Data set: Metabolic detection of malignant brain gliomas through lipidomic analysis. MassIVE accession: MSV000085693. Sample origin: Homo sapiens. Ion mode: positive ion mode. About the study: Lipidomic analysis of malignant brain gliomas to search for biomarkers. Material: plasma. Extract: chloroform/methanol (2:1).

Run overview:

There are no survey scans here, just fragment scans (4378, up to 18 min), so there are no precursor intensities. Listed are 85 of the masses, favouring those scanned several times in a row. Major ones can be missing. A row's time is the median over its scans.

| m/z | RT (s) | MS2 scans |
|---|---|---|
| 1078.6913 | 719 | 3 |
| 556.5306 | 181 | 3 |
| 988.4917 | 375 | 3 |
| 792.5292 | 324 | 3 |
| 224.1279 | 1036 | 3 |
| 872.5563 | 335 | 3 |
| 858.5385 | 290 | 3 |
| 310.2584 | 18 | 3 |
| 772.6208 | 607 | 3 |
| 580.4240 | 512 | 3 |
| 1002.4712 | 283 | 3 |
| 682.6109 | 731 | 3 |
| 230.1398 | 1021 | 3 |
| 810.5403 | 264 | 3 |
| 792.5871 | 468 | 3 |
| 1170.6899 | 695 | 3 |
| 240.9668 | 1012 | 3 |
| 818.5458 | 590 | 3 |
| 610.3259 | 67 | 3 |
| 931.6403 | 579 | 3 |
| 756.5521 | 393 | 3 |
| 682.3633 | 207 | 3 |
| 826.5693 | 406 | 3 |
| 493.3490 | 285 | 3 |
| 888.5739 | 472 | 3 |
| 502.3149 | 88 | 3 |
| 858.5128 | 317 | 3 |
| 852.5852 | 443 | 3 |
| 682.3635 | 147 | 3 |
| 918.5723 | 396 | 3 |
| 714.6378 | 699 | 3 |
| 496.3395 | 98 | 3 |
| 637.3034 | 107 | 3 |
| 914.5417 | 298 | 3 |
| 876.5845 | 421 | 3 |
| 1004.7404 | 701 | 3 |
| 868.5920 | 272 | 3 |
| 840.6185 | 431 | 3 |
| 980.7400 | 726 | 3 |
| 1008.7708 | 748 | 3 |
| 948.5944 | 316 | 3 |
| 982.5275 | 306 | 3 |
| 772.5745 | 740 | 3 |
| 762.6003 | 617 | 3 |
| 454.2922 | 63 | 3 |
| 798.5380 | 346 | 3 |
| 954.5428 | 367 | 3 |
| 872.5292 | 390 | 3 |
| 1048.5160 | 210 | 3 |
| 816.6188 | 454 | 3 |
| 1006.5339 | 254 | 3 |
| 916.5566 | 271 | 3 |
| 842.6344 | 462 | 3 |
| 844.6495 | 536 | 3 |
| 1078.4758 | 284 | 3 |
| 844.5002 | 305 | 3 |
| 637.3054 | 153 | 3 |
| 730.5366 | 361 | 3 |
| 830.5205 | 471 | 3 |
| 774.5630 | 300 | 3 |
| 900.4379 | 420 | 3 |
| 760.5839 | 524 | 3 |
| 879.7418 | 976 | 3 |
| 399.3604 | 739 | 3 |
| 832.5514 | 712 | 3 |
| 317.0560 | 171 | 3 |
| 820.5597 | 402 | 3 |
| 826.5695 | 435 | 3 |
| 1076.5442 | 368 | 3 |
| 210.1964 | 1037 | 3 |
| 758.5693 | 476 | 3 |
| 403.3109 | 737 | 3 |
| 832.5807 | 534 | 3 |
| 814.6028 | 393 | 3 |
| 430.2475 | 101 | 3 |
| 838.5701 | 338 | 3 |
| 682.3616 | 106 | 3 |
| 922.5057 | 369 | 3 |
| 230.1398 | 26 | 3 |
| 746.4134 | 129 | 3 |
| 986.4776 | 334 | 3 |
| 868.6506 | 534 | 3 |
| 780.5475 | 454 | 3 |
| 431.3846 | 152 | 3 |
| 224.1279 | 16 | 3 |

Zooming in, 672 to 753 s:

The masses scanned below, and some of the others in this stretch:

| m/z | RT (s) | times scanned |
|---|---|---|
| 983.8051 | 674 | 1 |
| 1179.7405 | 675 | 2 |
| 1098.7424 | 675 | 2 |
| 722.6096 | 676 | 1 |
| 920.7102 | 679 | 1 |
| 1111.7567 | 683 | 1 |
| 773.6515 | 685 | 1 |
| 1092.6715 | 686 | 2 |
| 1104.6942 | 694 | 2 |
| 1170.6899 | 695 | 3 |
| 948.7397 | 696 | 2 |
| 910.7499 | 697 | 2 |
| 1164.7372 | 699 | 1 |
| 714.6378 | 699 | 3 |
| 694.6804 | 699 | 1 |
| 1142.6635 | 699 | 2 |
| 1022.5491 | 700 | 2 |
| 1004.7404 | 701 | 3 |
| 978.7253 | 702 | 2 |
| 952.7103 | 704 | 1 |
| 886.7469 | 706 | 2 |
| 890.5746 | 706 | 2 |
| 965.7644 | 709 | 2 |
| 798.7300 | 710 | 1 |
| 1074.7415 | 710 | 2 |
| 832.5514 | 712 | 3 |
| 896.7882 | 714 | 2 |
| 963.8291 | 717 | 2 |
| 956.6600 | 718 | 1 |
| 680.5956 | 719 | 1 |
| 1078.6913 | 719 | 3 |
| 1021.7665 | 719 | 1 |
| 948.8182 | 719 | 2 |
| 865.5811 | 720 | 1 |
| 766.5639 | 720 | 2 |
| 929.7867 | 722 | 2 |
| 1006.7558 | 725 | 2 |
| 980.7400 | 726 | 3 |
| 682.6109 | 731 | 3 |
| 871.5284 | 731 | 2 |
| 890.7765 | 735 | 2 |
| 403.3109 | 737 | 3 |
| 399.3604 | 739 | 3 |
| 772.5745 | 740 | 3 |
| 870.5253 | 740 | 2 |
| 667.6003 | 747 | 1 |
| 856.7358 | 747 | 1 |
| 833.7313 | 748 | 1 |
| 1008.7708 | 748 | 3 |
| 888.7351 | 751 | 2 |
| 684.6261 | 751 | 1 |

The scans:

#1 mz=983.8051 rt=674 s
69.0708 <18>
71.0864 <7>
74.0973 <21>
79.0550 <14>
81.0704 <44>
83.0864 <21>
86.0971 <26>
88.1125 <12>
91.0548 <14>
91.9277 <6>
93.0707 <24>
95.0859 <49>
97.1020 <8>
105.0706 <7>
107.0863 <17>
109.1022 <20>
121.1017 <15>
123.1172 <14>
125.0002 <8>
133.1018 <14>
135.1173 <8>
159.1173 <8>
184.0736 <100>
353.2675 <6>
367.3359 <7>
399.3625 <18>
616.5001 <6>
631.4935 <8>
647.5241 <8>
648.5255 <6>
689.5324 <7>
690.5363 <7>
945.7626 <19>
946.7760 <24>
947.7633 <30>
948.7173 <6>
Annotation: By mass alone: 159.1173 C12H15+, 135.1173 C10H15+, 133.1018 C10H13+, 123.1172 C9H15+, 121.1017 C9H13+, 109.1022 C8H13+, 107.0863 C8H11+, 105.0706 C8H9+, 97.1020 C7H13+, 95.0859 C7H11+, 93.0707 C7H9+, 91.0548 C7H7+, 88.1125 C5H14N+, 86.0971 C5H12N+, 83.0864 C6H11+, 81.0704 C6H9+, 79.0550 C6H7+, 74.0973 C4H12N+, 71.0864 C5H11+, 69.0708 C5H9+. No formula scored well. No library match.

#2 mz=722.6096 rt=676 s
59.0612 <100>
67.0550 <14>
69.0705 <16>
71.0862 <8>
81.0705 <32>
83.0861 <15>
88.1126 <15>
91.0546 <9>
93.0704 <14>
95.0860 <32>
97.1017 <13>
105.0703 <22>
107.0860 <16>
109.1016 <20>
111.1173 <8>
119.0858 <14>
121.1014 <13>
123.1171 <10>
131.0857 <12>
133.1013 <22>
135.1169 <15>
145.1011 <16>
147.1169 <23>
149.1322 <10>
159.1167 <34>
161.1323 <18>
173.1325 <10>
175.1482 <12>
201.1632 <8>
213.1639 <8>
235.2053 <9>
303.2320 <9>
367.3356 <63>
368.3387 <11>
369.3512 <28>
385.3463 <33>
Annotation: Tentative composition C47H80NO4+.
Peak formulas, by exact mass:
67.0550 C5H7+
69.0705 C5H9+
71.0862 C5H11+
81.0705 C6H9+
83.0861 C6H11+
91.0546 C7H7+
93.0704 C7H9+
95.0860 C7H11+
97.1017 C7H13+
105.0703 C8H9+
107.0860 C8H11+
109.1016 C8H13+
111.1173 C8H15+
119.0858 C9H11+
121.1014 C9H13+
123.1171 C9H15+
131.0857 C10H11+
133.1013 C10H13+
135.1169 C10H15+
145.1011 C11H13+
147.1169 C11H15+
149.1322 C11H17+
159.1167 C12H15+
161.1323 C12H17+
173.1325 C13H17+
175.1482 C13H19+
201.1632 C15H21+
213.1639 C16H21+
235.2053 C16H27O+
303.2320 C20H31O2+
367.3356 C27H43+
369.3512 C27H45+
385.3463 C27H45O+

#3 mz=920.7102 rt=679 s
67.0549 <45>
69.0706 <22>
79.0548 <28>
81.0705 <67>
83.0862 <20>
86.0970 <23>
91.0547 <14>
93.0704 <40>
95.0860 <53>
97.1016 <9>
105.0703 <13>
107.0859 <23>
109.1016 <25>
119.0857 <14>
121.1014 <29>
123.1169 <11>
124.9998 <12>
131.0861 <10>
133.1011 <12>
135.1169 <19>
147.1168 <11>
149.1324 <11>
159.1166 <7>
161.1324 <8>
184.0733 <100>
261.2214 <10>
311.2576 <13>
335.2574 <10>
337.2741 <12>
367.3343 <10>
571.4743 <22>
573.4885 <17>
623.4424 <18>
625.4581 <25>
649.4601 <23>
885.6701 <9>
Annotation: Level 3: PC 46:5 | C54H98NO8P | [M+H]+.
Peak formulas, by exact mass:
67.0549 C5H7+
69.0706 C5H9+
79.0548 C6H7+
81.0705 C6H9+
83.0862 C6H11+
86.0970 C5H12N+
91.0547 C7H7+
93.0704 C7H9+
95.0860 C7H11+
97.1016 C7H13+
105.0703 C8H9+
107.0859 C8H11+
109.1016 C8H13+
119.0857 C9H11+
121.1014 C9H13+
123.1169 C9H15+
124.9998 C2H6O4P+
131.0861 C10H11+
133.1011 C10H13+
135.1169 C10H15+
147.1168 C11H15+
149.1324 C11H17+
159.1166 C12H15+
161.1324 C12H17+
261.2214 C18H29O+
311.2576 C19H35O3+
335.2574 C21H35O3+
337.2741 C21H37O3+
571.4743 C37H63O4+
573.4885 C37H65O4+
623.4424 C36H64O6P+
625.4581 C36H66O6P+
649.4601 C38H66O6P+
885.6701 C54H94O7P+ loss of H2O + NH3

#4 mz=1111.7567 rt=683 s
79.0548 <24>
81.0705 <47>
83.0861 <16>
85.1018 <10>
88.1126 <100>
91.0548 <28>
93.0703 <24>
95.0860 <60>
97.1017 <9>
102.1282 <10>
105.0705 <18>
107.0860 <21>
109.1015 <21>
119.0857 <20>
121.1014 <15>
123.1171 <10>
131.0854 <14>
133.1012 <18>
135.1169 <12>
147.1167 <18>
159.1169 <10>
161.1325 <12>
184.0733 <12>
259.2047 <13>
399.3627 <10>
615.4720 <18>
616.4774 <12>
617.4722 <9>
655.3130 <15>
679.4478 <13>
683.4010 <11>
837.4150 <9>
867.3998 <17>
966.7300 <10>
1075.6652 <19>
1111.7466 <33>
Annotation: By mass alone: 161.1325 C12H17+, 159.1169 C12H15+, 147.1167 C11H15+, 135.1169 C10H15+, 133.1012 C10H13+, 131.0854 C10H11+, 123.1171 C9H15+, 121.1014 C9H13+, 119.0857 C9H11+, 109.1015 C8H13+, 107.0860 C8H11+, 105.0705 C8H9+, 102.1282 C6H16N+, 97.1017 C7H13+, 95.0860 C7H11+, 93.0703 C7H9+, 91.0548 C7H7+, 88.1126 C5H14N+, 85.1018 C6H13+, 83.0861 C6H11+, 81.0705 C6H9+, 79.0548 C6H7+. Often a marker: 91.0548 (benzyl or tropylium); isomers are possible. No formula scored well. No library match.

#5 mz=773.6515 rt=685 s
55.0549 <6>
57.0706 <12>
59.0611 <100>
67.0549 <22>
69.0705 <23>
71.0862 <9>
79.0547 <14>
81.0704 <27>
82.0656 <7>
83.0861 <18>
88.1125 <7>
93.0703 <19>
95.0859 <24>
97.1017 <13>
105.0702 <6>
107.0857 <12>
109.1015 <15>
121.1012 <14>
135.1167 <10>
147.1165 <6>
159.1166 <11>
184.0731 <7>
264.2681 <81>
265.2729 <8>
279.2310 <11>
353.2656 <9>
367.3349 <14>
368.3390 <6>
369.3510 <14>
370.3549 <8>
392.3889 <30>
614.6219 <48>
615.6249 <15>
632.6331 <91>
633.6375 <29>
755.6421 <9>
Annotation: The ion is C44H90N2O6P+. Class: Organic phosphoric acids and derivatives.
Peak formulas, by exact mass:
55.0549 C4H7+
57.0706 C4H9+
59.0611 C2H7N2+
67.0549 C5H7+
69.0705 C5H9+
71.0862 C5H11+
79.0547 C6H7+
81.0704 C6H9+
82.0656 C5H8N+
83.0861 C6H11+
88.1125 C5H14N+
93.0703 C7H9+
95.0859 C7H11+
97.1017 C7H13+
105.0702 C8H9+
107.0857 C8H11+
109.1015 C8H13+
121.1012 C9H13+
135.1167 C10H15+
147.1165 C11H15+
159.1166 C12H15+
264.2681 C18H34N+
279.2310 C18H31O2+
369.3510 C27H45+
392.3889 C26H50NO+
614.6219 C42H80NO+
632.6331 C42H82NO2+
755.6421 C44H88N2O5P+ loss of H2O

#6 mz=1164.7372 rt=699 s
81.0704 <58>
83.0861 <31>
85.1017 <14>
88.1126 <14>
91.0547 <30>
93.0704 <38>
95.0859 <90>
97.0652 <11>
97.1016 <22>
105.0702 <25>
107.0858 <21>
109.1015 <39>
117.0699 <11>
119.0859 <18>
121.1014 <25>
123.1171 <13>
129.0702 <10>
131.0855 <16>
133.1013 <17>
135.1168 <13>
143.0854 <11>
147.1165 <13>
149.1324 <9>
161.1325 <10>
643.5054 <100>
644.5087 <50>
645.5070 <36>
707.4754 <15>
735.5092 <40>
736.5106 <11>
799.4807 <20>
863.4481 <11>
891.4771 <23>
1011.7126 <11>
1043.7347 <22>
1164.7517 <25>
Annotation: By mass alone: 161.1325 C12H17+, 149.1324 C11H17+, 147.1165 C11H15+, 143.0854 C11H11+, 135.1168 C10H15+, 133.1013 C10H13+, 131.0855 C10H11+, 129.0702 C10H9+, 123.1171 C9H15+, 121.1014 C9H13+, 119.0859 C9H11+, 117.0699 C9H9+, 109.1015 C8H13+, 107.0858 C8H11+, 105.0702 C8H9+, 97.1016 C7H13+, 95.0859 C7H11+, 93.0704 C7H9+, 91.0547 C7H7+, 88.1126 C5H14N+, 85.1017 C6H13+, 83.0861 C6H11+, 81.0704 C6H9+. Often a marker: 91.0547 (benzyl or tropylium); isomers are possible. No formula scored well. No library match.

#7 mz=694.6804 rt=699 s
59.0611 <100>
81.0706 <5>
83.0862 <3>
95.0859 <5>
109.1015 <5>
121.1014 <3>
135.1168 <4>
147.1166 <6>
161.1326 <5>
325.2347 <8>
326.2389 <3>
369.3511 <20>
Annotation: By mass alone: 161.1326 C12H17+, 147.1166 C11H15+, 95.0859 C7H11+, 81.0706 C6H9+, 59.0611 C2H7N2+. Tentative formulas, best first: C43H88N3O3+, score 0.30. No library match.

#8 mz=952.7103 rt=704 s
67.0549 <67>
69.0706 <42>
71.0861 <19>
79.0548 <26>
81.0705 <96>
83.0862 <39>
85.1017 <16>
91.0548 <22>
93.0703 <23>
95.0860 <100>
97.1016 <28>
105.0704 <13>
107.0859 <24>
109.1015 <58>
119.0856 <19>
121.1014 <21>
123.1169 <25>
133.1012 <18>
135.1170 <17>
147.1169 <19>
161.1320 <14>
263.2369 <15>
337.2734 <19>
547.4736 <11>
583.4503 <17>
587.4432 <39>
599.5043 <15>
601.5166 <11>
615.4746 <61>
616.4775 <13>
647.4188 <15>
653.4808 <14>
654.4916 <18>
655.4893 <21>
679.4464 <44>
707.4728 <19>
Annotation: By mass alone: 147.1169 C11H15+, 135.1170 C10H15+, 133.1012 C10H13+, 123.1169 C9H15+, 121.1014 C9H13+, 119.0856 C9H11+, 109.1015 C8H13+, 107.0859 C8H11+, 105.0704 C8H9+, 97.1016 C7H13+, 95.0860 C7H11+, 93.0703 C7H9+, 91.0548 C7H7+, 85.1017 C6H13+, 83.0862 C6H11+, 81.0705 C6H9+, 79.0548 C6H7+, 71.0861 C5H11+, 69.0706 C5H9+, 67.0549 C5H7+. Often a marker: 91.0548 (benzyl or tropylium); isomers are possible. No formula scored well. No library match.

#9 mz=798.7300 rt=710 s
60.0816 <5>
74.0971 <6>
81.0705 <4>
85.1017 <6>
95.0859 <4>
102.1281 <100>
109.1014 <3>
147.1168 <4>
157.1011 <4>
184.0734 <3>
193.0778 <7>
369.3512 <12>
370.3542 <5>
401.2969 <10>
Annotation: By mass alone: 102.1281 C6H16N+, 85.1017 C6H13+, 74.0971 C4H12N+, 60.0816 C3H10N+. No formula scored well. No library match.

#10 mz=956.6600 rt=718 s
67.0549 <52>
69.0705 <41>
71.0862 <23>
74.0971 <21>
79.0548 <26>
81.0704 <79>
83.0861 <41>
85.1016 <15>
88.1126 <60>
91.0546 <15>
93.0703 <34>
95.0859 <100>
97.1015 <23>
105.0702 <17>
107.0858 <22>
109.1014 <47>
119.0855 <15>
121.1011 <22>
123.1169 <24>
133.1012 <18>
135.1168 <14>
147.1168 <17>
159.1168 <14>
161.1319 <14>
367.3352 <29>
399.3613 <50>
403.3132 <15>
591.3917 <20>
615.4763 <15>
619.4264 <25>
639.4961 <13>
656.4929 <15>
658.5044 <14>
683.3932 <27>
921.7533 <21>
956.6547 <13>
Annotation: By mass alone: 159.1168 C12H15+, 147.1168 C11H15+, 135.1168 C10H15+, 133.1012 C10H13+, 123.1169 C9H15+, 121.1011 C9H13+, 119.0855 C9H11+, 109.1014 C8H13+, 107.0858 C8H11+, 105.0702 C8H9+, 97.1015 C7H13+, 95.0859 C7H11+, 93.0703 C7H9+, 91.0546 C7H7+, 88.1126 C5H14N+, 85.1016 C6H13+, 83.0861 C6H11+, 81.0704 C6H9+, 79.0548 C6H7+, 74.0971 C4H12N+, 71.0862 C5H11+, 69.0705 C5H9+, 67.0549 C5H7+. Often a marker: 91.0546 (benzyl or tropylium); isomers are possible. No formula scored well. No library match.

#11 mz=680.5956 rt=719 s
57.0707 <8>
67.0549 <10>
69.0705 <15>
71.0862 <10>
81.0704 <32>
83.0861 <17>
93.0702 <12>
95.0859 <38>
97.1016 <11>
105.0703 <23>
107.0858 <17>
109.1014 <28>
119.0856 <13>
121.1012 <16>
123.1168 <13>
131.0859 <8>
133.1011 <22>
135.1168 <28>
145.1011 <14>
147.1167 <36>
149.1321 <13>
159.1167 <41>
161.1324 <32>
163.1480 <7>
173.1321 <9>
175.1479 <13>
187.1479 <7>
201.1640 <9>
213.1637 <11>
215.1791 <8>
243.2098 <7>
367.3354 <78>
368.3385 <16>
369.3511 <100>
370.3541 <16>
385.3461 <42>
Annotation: A weak lead: CE 18:3;O, C45H74O3, [M+NH4]+.
Peak formulas, by exact mass:
57.0707 C4H9+
67.0549 C5H7+
69.0705 C5H9+
71.0862 C5H11+
81.0704 C6H9+
83.0861 C6H11+
93.0702 C7H9+
95.0859 C7H11+
97.1016 C7H13+
105.0703 C8H9+
107.0858 C8H11+
109.1014 C8H13+
119.0856 C9H11+
121.1012 C9H13+
123.1168 C9H15+
131.0859 C10H11+
133.1011 C10H13+
135.1168 C10H15+
145.1011 C11H13+
147.1167 C11H15+
149.1321 C11H17+
159.1167 C12H15+
161.1324 C12H17+
163.1480 C12H19+
173.1321 C13H17+
175.1479 C13H19+
187.1479 C14H19+
201.1640 C15H21+
213.1637 C16H21+
215.1791 C16H23+
367.3354 C27H43+
369.3511 C27H45+
385.3461 C27H45O+

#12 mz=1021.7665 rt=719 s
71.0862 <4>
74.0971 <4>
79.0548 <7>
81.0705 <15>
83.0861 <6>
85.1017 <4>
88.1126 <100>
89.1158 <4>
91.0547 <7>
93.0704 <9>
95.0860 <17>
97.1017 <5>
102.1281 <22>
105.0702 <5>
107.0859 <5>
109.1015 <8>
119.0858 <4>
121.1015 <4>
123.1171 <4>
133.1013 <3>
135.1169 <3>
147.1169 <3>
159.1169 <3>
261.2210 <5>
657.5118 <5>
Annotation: By mass alone: 109.1015 C8H13+, 102.1281 C6H16N+, 97.1017 C7H13+, 95.0860 C7H11+, 93.0704 C7H9+, 91.0547 C7H7+, 88.1126 C5H14N+, 83.0861 C6H11+, 81.0705 C6H9+, 79.0548 C6H7+. No formula scored well. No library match.

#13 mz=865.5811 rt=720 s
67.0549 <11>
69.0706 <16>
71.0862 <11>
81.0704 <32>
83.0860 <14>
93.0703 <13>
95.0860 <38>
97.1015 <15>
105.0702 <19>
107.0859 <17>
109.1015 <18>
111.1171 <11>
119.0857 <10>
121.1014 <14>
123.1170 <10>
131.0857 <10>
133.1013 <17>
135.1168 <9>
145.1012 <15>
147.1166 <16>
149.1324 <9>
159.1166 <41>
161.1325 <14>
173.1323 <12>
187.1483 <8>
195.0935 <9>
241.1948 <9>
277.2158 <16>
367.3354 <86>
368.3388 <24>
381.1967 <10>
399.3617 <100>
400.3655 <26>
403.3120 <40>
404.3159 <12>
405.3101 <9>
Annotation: By mass alone: 173.1323 C13H17+, 161.1325 C12H17+, 159.1166 C12H15+, 149.1324 C11H17+, 147.1166 C11H15+, 145.1012 C11H13+, 135.1168 C10H15+, 133.1013 C10H13+, 131.0857 C10H11+, 123.1170 C9H15+, 121.1014 C9H13+, 119.0857 C9H11+, 111.1171 C8H15+, 109.1015 C8H13+, 107.0859 C8H11+, 105.0702 C8H9+, 97.1015 C7H13+, 95.0860 C7H11+, 93.0703 C7H9+, 83.0860 C6H11+, 81.0704 C6H9+, 71.0862 C5H11+, 69.0706 C5H9+, 67.0549 C5H7+. No formula scored well. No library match.

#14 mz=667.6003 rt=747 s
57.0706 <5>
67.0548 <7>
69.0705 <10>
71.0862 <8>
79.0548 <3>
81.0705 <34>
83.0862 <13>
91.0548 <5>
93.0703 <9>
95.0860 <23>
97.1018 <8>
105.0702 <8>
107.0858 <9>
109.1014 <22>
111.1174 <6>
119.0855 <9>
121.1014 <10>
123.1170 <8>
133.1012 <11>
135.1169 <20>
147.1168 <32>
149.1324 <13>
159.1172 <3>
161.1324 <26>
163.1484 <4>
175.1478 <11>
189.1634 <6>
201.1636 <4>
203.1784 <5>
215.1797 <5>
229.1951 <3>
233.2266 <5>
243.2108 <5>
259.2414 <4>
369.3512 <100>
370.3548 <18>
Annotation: Probably CE 18:1;O, C45H78O3, as [M+H]+.
Peak formulas, by exact mass:
57.0706 C4H9+
67.0548 C5H7+
69.0705 C5H9+
71.0862 C5H11+
81.0705 C6H9+
83.0862 C6H11+
91.0548 C7H7+
93.0703 C7H9+
95.0860 C7H11+
97.1018 C7H13+
105.0702 C8H9+
107.0858 C8H11+
109.1014 C8H13+
111.1174 C8H15+
119.0855 C9H11+
121.1014 C9H13+
123.1170 C9H15+
133.1012 C10H13+
135.1169 C10H15+
147.1168 C11H15+
149.1324 C11H17+
161.1324 C12H17+
163.1484 C12H19+
175.1478 C13H19+
189.1634 C14H21+
201.1636 C15H21+
215.1797 C16H23+
233.2266 C17H29+
243.2108 C18H27+
369.3512 C27H45+

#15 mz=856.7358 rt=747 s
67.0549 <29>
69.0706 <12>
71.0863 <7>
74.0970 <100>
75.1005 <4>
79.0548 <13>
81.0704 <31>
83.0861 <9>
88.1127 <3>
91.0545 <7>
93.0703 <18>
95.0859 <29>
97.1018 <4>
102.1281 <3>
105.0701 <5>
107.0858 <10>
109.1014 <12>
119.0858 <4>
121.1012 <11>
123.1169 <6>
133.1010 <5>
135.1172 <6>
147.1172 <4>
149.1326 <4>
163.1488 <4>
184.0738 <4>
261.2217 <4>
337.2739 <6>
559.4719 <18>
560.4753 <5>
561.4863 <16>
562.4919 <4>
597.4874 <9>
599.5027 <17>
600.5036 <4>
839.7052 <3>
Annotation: The ion is C54H98NO6+. Class: Glycerolipids.
Peak formulas, by exact mass:
67.0549 C5H7+
69.0706 C5H9+
71.0863 C5H11+
79.0548 C6H7+
81.0704 C6H9+
83.0861 C6H11+
91.0545 C7H7+
93.0703 C7H9+
95.0859 C7H11+
105.0701 C8H9+
107.0858 C8H11+
109.1014 C8H13+
121.1012 C9H13+
123.1169 C9H15+
133.1010 C10H13+
135.1172 C10H15+
163.1488 C12H19+
261.2217 C18H29O+
337.2739 C21H37O3+
559.4719 C36H63O4+
561.4863 C36H65O4+
597.4874 C39H65O4+
599.5027 C39H67O4+

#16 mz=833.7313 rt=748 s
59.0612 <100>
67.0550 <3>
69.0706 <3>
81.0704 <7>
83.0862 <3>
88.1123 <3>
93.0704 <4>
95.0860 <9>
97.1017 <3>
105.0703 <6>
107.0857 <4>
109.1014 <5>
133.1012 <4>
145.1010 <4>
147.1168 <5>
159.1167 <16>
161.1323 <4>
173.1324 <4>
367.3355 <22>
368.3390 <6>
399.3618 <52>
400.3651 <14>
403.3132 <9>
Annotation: By mass alone: 159.1167 C12H15+, 109.1014 C8H13+, 105.0703 C8H9+, 95.0860 C7H11+, 81.0704 C6H9+, 59.0612 C2H7N2+. No formula scored well. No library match.

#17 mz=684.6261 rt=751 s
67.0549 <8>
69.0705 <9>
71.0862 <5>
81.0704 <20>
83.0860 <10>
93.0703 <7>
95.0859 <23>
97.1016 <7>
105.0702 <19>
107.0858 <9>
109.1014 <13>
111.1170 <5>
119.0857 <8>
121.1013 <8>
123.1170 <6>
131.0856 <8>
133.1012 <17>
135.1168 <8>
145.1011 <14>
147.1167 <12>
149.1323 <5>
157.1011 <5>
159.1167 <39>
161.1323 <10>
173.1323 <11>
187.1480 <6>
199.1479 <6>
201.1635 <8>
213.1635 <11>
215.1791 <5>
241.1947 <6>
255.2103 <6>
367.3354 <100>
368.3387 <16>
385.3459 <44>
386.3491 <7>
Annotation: Comes out with scan 14, and the two masses fit one molecule, C45H78O3, as [M+H]+ there and [M+NH4]+ here. The ion is then C45H82NO3+.
Chance of each structure for C45H78O3 [M+NH4]+:
CCCCCCCCC=CCCCCCCCC(=O)OC1C=C2CC(O)CCC2(C)C2CCC3(C)C(C(C)CCCC(C)C)CCC3C12 (0.05)
CCCCCCCCC=CCCCCCCCC(=O)OC1CC(O)CC2=CCC3C4CCC(C(C)CCCC(C)C)C4(C)CCC3C21C (0.04)
CCCCCCCCC=CCCCCCCCC(=O)OC1CCC2(C)C(=CC(O)C3C2CCC2(C)C(C(C)CCCC(C)C)CCC32)C1 (0.04)
not listed (0.87)
Peak formulas, by exact mass:
67.0549 C5H7+
69.0705 C5H9+
71.0862 C5H11+
81.0704 C6H9+
83.0860 C6H11+
93.0703 C7H9+
95.0859 C7H11+
97.1016 C7H13+
105.0702 C8H9+
107.0858 C8H11+
109.1014 C8H13+
111.1170 C8H15+
119.0857 C9H11+
121.1013 C9H13+
123.1170 C9H15+
131.0856 C10H11+
133.1012 C10H13+
135.1168 C10H15+
145.1011 C11H13+
147.1167 C11H15+
149.1323 C11H17+
157.1011 C12H13+
159.1167 C12H15+
161.1323 C12H17+
173.1323 C13H17+
187.1480 C14H19+
199.1479 C15H19+
201.1635 C15H21+
213.1635 C16H21+
215.1791 C16H23+
241.1947 C18H25+
255.2103 C19H27+
367.3354 C27H43+
385.3459 C27H45O+

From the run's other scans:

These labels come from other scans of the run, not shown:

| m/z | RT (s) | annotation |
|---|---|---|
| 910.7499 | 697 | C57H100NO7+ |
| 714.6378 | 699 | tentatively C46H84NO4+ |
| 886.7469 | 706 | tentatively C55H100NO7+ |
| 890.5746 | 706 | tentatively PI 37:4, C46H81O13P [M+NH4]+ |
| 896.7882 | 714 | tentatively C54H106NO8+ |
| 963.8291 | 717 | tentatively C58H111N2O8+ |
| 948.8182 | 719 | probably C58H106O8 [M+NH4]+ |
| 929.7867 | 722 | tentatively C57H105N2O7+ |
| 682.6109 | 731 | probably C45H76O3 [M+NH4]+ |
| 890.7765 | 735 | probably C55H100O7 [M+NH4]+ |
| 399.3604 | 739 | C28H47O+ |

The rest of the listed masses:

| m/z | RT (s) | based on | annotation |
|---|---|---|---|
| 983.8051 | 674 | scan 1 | unlabelled |
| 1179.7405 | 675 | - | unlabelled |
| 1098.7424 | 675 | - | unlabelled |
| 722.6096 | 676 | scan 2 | tentatively C47H80NO4+ |
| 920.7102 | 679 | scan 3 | PC 46:5, C54H98NO8P [M+H]+ |
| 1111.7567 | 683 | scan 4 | unlabelled |
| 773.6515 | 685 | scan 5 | C44H90N2O6P+ |
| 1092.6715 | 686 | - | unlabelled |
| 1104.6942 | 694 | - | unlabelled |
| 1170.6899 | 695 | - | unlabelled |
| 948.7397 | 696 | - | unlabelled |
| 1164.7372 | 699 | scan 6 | unlabelled |
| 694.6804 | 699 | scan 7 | unlabelled |
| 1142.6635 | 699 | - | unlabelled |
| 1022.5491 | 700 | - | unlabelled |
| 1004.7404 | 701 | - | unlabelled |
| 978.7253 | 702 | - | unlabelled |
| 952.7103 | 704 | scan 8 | unlabelled |
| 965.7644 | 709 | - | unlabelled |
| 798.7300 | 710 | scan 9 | unlabelled |
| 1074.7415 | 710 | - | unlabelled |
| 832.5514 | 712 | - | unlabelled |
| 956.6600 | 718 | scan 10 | unlabelled |
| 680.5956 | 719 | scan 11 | tentatively CE 18:3;O, C45H74O3 [M+NH4]+ |
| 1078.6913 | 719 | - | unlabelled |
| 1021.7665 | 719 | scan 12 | unlabelled |
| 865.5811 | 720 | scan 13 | unlabelled |
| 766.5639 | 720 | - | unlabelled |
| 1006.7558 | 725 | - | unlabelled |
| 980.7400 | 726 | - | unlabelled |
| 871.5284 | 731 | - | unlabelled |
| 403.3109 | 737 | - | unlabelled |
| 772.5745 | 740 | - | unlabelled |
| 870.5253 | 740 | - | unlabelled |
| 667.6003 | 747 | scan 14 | likely CE 18:1;O, C45H78O3 [M+H]+ |
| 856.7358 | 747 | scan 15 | C54H98NO6+ |
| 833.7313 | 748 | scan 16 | unlabelled |
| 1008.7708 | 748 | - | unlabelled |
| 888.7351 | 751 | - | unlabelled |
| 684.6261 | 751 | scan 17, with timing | probably [M+NH4]+ of the molecule that gives 667.6003 (likely CE 18:1;O) |

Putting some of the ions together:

- At 747 s, 2 masses probably come from one molecule, likely CE 18:1;O (C45H78O3): 667.6003 [M+H]+ and 684.6261 [M+NH4]+.